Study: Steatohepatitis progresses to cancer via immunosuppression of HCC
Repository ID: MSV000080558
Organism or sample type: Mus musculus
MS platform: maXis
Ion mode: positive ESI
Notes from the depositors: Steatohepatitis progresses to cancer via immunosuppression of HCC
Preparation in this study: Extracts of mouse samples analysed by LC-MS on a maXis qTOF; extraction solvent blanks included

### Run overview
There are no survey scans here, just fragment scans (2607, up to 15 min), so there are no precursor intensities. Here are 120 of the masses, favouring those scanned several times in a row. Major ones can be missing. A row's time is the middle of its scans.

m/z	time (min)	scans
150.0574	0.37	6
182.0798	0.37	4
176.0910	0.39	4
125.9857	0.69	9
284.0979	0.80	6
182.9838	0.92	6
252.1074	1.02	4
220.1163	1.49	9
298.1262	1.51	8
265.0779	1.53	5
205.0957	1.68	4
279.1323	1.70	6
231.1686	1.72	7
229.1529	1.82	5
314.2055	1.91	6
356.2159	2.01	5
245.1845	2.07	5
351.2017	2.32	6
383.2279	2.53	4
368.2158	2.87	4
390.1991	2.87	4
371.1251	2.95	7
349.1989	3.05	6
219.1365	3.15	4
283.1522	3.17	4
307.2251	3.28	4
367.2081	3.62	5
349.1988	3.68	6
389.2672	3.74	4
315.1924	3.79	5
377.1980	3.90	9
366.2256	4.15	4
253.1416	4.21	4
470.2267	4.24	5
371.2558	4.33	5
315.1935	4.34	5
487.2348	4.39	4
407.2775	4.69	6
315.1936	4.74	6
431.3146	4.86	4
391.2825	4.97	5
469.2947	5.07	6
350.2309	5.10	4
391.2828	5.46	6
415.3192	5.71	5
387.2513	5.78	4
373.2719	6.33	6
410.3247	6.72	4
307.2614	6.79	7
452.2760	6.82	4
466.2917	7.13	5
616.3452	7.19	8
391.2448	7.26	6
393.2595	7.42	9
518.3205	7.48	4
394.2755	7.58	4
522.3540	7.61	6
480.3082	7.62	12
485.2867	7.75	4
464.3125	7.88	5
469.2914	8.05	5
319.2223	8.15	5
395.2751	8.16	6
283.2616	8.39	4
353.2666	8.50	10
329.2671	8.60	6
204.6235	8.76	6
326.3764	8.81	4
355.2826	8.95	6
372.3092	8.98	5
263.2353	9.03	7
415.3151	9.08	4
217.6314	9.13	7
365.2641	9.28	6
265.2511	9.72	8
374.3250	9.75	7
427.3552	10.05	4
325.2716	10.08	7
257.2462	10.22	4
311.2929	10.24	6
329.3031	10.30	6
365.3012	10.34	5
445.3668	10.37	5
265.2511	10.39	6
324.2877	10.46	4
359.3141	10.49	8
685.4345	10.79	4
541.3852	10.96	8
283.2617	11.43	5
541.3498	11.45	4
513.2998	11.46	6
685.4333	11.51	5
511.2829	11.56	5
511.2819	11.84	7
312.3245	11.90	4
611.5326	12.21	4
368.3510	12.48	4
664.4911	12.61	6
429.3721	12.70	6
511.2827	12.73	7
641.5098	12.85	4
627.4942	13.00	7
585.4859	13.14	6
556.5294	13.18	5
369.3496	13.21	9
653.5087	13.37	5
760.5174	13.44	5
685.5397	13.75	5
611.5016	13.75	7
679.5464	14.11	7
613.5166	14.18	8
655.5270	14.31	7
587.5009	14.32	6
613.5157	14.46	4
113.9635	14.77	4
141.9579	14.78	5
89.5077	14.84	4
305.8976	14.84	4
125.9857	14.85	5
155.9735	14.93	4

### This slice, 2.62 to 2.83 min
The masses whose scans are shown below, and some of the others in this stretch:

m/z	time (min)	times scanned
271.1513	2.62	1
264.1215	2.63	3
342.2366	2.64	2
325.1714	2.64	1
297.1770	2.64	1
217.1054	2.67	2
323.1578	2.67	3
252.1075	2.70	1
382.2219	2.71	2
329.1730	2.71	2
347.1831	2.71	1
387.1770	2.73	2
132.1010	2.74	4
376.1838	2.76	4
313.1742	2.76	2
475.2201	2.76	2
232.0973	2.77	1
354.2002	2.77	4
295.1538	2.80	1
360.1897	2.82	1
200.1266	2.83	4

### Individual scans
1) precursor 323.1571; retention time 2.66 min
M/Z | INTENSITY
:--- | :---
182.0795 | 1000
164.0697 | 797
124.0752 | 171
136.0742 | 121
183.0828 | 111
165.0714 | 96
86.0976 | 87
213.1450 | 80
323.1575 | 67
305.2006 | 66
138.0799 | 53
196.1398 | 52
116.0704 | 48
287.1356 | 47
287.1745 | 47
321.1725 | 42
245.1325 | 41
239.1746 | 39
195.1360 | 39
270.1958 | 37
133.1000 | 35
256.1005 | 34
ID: Ion formula probably C16H23N2O5+. (p = 0.51).
Annotated peaks:
  323.1575 C16H23N2O5+ (precursor)
  287.1356 C16H19N2O3+ (loss of 2 H2O)
  182.0795 C9H12NO3+ (loss of C7H11NO2)
  164.0697 C9H10NO2+ (loss of C7H13NO3)
  136.0742 C8H10NO+ (loss of C8H13NO4)
  124.0752 C7H10NO+ (loss of C9H13NO4)
  116.0704 C5H10NO2+
  86.0976 C5H12N+

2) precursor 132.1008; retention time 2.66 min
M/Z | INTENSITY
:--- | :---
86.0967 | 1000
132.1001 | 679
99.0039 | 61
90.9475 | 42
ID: Ion C6H14NO2+, likely [M+H]+ of C6H13NO2; structure open. (p = 0.88). Likely class: Carboxylic acids and derivatives.
Annotated peaks:
  132.1001 C6H14NO2+ (precursor)
  86.0967 C5H12N+ (loss of CH2O2)

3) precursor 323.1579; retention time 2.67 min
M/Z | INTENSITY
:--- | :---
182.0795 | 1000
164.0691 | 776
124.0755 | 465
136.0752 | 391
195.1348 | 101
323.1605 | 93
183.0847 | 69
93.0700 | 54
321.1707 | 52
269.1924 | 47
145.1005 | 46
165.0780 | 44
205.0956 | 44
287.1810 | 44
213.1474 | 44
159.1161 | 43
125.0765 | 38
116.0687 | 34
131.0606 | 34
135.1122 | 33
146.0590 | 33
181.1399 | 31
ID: Ion formula probably C16H23N2O5+. (p = 0.51).
Annotated peaks:
  323.1605 C16H23N2O5+ (precursor)
  213.1474 C12H21O3+ (loss of C4H2N2O2)
  205.0956 C11H13N2O2+ (loss of C5H10O3)
  182.0795 C9H12NO3+ (loss of C7H11NO2)
  164.0691 C9H10NO2+ (loss of C7H13NO3)
  159.1161 C12H15+ (loss of C4H8N2O5)
  145.1005 C11H13+ (loss of C5H10N2O5)
  136.0752 C8H10NO+ (loss of C8H13NO4)
  124.0755 C7H10NO+ (loss of C9H13NO4)
  93.0700 C7H9+

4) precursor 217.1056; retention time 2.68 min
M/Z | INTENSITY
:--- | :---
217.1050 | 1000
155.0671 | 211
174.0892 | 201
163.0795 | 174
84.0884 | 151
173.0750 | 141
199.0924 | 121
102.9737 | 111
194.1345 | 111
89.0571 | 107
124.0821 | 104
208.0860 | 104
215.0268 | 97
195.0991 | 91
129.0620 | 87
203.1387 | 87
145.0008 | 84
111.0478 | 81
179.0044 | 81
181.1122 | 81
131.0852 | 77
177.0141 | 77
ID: Ion formula probably C10H17O5+. The call may need more than this one scan.

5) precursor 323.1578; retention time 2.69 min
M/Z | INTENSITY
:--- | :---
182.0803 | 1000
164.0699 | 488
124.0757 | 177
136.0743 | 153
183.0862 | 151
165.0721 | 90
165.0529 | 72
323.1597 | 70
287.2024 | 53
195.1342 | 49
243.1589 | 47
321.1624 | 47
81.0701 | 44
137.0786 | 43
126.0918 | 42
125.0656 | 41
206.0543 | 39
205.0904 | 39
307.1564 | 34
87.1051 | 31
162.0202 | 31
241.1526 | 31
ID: Ion formula probably C16H23N2O5+. (p = 0.51).
Annotated peaks:
  323.1597 C16H23N2O5+ (precursor)
  182.0803 C9H12NO3+ (loss of C7H11NO2)
  165.0529 C9H9O3+ (loss of C7H14N2O2)
  164.0699 C9H10NO2+ (loss of C7H13NO3)
  136.0743 C8H10NO+ (loss of C8H13NO4)
  126.0918 C7H12NO+ (loss of C9H11NO4)
  124.0757 C7H10NO+ (loss of C9H13NO4)
  81.0701 C6H9+

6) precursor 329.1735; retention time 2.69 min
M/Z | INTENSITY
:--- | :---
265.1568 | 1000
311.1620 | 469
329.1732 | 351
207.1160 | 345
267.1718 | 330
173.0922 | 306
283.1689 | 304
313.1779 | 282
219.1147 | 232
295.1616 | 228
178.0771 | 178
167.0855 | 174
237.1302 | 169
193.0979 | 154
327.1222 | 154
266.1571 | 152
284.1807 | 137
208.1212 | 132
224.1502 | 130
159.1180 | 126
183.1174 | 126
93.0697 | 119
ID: The ion is C20H25O4+. (p = 0.98).
Annotated peaks:
  329.1732 C20H25O4+ (precursor)
  311.1620 C20H23O3+ (loss of H2O)
  283.1689 C19H23O2+ (loss of CH2O2)
  267.1718 C19H23O+ (loss of CH2O3)
  265.1568 C19H21O+ (loss of CH2O2 + H2O)
  219.1147 C17H15+
  207.1160 C16H15+ (loss of C4H10O4)
  183.1174 C14H15+ (loss of C6H10O4)
  167.0855 C13H11+ (loss of C7H14O4)
  93.0697 C7H9+

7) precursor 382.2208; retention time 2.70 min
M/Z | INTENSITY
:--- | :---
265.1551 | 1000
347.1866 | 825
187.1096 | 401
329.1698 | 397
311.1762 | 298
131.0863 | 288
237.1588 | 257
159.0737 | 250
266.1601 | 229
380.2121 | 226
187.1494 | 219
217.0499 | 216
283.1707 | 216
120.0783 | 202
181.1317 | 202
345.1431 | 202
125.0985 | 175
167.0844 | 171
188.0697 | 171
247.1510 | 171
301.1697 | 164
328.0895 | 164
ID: Ion formula probably C20H32NO6+.

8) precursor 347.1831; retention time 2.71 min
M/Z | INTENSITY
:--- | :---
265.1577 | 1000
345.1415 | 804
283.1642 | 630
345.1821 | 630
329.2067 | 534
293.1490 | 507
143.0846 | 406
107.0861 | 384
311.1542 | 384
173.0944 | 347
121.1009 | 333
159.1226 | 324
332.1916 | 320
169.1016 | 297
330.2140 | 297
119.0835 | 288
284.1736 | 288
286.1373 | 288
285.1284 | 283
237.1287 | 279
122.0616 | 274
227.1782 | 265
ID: Fragments with one fitting formula: 121.1009 C9H13+, 107.0861 C8H11+. Formula: undetermined. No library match.

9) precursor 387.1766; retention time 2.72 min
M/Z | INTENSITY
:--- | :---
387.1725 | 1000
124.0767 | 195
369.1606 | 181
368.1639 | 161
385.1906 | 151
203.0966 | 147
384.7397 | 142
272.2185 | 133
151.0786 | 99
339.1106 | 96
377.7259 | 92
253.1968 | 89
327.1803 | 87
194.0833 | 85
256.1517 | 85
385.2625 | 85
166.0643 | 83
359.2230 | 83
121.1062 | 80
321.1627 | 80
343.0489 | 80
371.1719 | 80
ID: Ion formula probably C20H28NaO6+. Another ion of the same compound would help confirm this.

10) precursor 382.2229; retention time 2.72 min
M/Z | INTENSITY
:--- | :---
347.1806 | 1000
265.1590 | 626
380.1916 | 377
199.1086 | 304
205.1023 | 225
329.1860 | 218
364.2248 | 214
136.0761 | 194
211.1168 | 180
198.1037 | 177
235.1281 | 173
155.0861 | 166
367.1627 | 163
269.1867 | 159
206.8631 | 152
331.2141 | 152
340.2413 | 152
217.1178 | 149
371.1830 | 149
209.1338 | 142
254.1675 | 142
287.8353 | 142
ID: Ion formula probably C20H32NO6+. This scan alone may not settle the call.

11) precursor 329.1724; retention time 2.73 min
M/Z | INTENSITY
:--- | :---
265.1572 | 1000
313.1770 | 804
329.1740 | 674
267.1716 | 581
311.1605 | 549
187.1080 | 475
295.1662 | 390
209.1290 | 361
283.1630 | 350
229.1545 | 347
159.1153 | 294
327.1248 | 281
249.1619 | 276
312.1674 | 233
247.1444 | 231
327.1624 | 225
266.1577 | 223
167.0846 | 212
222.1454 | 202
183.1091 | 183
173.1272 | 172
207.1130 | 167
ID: Ion formula probably C20H25O4+.

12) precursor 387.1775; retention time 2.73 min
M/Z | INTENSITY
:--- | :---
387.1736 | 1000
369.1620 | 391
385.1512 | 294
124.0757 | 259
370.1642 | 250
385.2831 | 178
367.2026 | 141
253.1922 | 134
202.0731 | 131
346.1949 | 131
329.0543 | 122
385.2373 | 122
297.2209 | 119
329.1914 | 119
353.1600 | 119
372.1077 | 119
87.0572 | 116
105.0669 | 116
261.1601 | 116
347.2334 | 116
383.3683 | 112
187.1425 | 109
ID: Ion formula probably C20H28NaO6+. Another ion of the same compound would help confirm this. Much of the strong signal is not assigned to this ion.

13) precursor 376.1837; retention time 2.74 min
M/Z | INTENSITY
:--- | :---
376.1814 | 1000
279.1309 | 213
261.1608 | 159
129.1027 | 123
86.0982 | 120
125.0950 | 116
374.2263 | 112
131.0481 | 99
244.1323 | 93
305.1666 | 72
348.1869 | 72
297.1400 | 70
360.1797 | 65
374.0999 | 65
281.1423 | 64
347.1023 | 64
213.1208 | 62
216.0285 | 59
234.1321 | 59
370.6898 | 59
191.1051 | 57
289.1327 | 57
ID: Ion C17H27N3NaO5+, likely [M+Na]+ of C17H27N3O5; structure open. (p = 0.91). Likely class: Carboxylic acids and derivatives. Another ion of the same compound would help confirm this.
Annotated peaks:
  376.1814 C17H27N3NaO5+ (precursor)
  348.1869 C16H27N3NaO4+ (loss of CO)
  297.1400 C12H22N2NaO5+ (loss of C5H5N)
  261.1608 C15H21N2O2+ (loss of C2H6NNaO3)
  234.1321 C10H20NO5+ (loss of C7H7N2Na)
  131.0481 C9H7O+
  129.1027 C6H13N2O+
  125.0950 C8H13O+

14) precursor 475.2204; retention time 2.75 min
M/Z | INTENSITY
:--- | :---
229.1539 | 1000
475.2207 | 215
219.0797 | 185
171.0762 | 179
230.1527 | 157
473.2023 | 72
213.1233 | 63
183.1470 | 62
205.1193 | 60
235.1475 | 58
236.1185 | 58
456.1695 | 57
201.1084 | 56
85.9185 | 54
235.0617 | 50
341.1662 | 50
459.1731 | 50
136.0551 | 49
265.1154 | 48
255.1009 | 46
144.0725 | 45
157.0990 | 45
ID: Ion C20H35N4O7S+, likely [M+H]+ of C20H34N4O7S; structure open. This scan alone may not settle the call. (p = 0.93).
Chance of each structure for C20H34N4O7S [M+H]+:
  CCC(C)C(NC(=O)C1CCCN1C(=O)C(CCSC)NC(=O)C(N)CC(=O)O)C(=O)O (in silico) (0.08)
  CSCCC(NC(=O)C(N)CC(=O)O)C(=O)N1CCCC1C(=O)NC(CC(C)C)C(=O)O (in silico) (0.03)
  something else (0.89)
Annotated peaks:
  475.2207 C20H35N4O7S+ (precursor)
  230.1527 C15H20NO+
  229.1539 C11H21N2O3+
  213.1233 C10H17N2O3+
  205.1193 C8H17N2O4+
  183.1470 C10H19N2O+
  171.0762 C7H11N2O3+

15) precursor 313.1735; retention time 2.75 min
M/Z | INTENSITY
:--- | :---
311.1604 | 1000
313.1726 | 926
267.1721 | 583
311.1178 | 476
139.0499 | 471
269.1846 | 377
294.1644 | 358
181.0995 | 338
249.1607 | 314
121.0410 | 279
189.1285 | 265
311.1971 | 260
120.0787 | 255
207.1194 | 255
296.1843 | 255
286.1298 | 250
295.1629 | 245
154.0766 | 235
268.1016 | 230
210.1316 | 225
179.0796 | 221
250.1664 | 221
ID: Neutral losses: H2O to 295.1629, CO2 to 269.1846. Formula: undetermined. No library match.

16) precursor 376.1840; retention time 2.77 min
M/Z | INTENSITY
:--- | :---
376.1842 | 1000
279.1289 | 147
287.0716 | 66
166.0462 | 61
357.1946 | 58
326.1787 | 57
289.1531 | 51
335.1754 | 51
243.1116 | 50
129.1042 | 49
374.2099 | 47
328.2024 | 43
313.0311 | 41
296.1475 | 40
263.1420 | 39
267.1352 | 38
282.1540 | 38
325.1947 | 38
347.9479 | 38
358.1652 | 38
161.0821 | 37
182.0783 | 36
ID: The ion is C17H27N3NaO5+. Another ion of the same compound would help confirm this.

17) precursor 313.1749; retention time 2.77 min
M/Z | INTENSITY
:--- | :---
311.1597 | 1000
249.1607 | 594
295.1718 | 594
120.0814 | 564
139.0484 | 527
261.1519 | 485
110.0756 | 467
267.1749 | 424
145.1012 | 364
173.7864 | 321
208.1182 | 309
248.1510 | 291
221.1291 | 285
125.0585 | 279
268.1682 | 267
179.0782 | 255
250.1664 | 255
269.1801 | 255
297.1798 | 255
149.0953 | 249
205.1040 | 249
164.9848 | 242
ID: Neutral losses: CH2O2 + H2O to 249.1607. Fragments with one fitting formula: 145.1012 C11H13+. Formula: undetermined. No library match.

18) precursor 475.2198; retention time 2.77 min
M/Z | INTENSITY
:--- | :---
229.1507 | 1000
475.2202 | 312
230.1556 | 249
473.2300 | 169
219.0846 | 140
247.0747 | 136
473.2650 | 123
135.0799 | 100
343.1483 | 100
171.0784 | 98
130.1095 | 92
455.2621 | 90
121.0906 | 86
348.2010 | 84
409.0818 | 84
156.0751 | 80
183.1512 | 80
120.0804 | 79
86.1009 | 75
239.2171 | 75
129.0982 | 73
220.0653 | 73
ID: Ion C20H35N4O7S+, likely [M+H]+ of C20H34N4O7S; structure open. This scan alone may not settle the call. (p = 0.93).
Chance of each structure for C20H34N4O7S [M+H]+:
  CCC(C)C(NC(=O)C1CCCN1C(=O)C(CCSC)NC(=O)C(N)CC(=O)O)C(=O)O (in silico) (0.08)
  CSCCC(NC(=O)C(N)CC(=O)O)C(=O)N1CCCC1C(=O)NC(CC(C)C)C(=O)O (in silico) (0.03)
  something else (0.89)
Annotated peaks:
  475.2202 C20H35N4O7S+ (precursor)
  348.2010 C16H30NO7+ (loss of C4H5N3S)
  156.0751 C6H10N3O2+
  135.0799 C9H11O+
  120.0804 C8H10N+

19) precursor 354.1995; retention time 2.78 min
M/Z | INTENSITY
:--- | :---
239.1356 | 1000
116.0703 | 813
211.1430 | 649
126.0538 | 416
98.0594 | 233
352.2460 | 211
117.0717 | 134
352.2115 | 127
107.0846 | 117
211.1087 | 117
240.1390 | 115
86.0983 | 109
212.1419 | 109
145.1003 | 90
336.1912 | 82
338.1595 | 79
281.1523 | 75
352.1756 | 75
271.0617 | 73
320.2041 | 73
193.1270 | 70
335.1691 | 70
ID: Comes out with scan 13, and together they fit one molecule, C17H27N3O5, as [M+Na]+ there and [M+H]+ here. So this ion is probably C17H28N3O5+.
Chance of each structure for C17H27N3O5 [M+H]+:
  CCC(C)C(NC(=O)C1CCCN1C=O)C(=O)N1CCCC1C(=O)O (in silico) (0.12)
  CC(C)CC(NC(=O)C1CCCN1C=O)C(=O)N1CCCC1C(=O)O (in silico) (0.06)
  something else (0.82)
Annotated peaks:
  336.1912 C17H26N3O4+ (loss of H2O)
  212.1419 C15H18N+
  211.1430 C11H19N2O2+ (loss of C6H9NO3)
  211.1087 C10H15N2O3+ (loss of C7H13NO2)
  145.1003 C11H13+
  126.0538 C6H8NO2+
  116.0703 C5H10NO2+
  107.0846 C8H11+
  98.0594 C5H8NO+

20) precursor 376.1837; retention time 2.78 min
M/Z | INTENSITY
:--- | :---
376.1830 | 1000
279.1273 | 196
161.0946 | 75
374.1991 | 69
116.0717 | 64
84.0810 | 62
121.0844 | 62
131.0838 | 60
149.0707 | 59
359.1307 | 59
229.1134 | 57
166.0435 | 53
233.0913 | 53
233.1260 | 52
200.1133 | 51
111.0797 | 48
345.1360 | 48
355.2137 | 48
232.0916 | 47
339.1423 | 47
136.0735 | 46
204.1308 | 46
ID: Ion C17H27N3NaO5+, likely [M+Na]+ of C17H27N3O5; structure open. (p = 0.91). Likely class: Carboxylic acids and derivatives. Another ion of the same compound would help confirm this.
Annotated peaks:
  376.1830 C17H27N3NaO5+ (precursor)
  229.1134 C8H18N2NaO4+ (loss of C9H9NO)
  200.1133 C10H15N3Na+ (loss of C7H12O5)
  149.0707 C8H9N2O+
  136.0735 C6H11NNaO+
  116.0717 C5H10NO2+
  111.0797 C7H11O+
  84.0810 C5H10N+

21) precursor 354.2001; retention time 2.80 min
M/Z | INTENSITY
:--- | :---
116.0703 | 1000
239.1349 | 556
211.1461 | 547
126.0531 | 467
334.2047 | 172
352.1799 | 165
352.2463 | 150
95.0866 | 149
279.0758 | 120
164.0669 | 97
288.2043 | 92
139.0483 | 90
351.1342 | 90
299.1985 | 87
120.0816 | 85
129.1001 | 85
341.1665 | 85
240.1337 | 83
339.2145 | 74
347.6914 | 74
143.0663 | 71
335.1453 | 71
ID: Appears at about the same time as scan 13, and together they fit one molecule, C17H27N3O5, as [M+Na]+ there and [M+H]+ here. The ion is then C17H28N3O5+.
Annotated peaks:
  299.1985 C15H27N2O4+ (loss of C2HNO)
  240.1337 C11H18N3O3+ (loss of C6H10O2)
  211.1461 C16H19+
  164.0669 C4H10N3O4+ (loss of C13H18O)
  139.0483 C6H7N2O2+
  126.0531 C6H8NO2+
  120.0816 C8H10N+
  116.0703 C5H10NO2+
  95.0866 C7H11+

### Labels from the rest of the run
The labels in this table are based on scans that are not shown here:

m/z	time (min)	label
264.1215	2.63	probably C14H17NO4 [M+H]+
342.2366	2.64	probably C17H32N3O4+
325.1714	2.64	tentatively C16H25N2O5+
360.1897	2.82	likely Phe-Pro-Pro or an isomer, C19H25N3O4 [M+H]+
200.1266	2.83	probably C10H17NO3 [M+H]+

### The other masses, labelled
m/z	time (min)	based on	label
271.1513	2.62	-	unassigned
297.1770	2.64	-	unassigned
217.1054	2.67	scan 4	tentatively C10H17O5+
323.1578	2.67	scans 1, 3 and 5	tentatively C16H23N2O5+
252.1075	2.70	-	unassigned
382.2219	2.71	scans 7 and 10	tentatively C20H32NO6+
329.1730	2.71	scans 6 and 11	C20H25O4+
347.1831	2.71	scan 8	unassigned
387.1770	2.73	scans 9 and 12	tentatively C20H28NaO6+
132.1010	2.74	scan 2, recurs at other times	probably C6H13NO2 [M+H]+ (perhaps background, or a peak's tail)
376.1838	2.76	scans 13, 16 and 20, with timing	probably [M+Na]+ of the molecule that gives 354.2002 (C17H27N3O5)
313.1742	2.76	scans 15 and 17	unassigned
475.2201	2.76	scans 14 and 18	probably C20H34N4O7S [M+H]+
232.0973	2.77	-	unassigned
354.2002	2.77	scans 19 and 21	probably C17H27N3O5 [M+H]+
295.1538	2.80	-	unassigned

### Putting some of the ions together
- At 2.77 min, 2 masses probably come from one molecule, C17H27N3O5: 354.2002 [M+H]+ and 376.1838 [M+Na]+.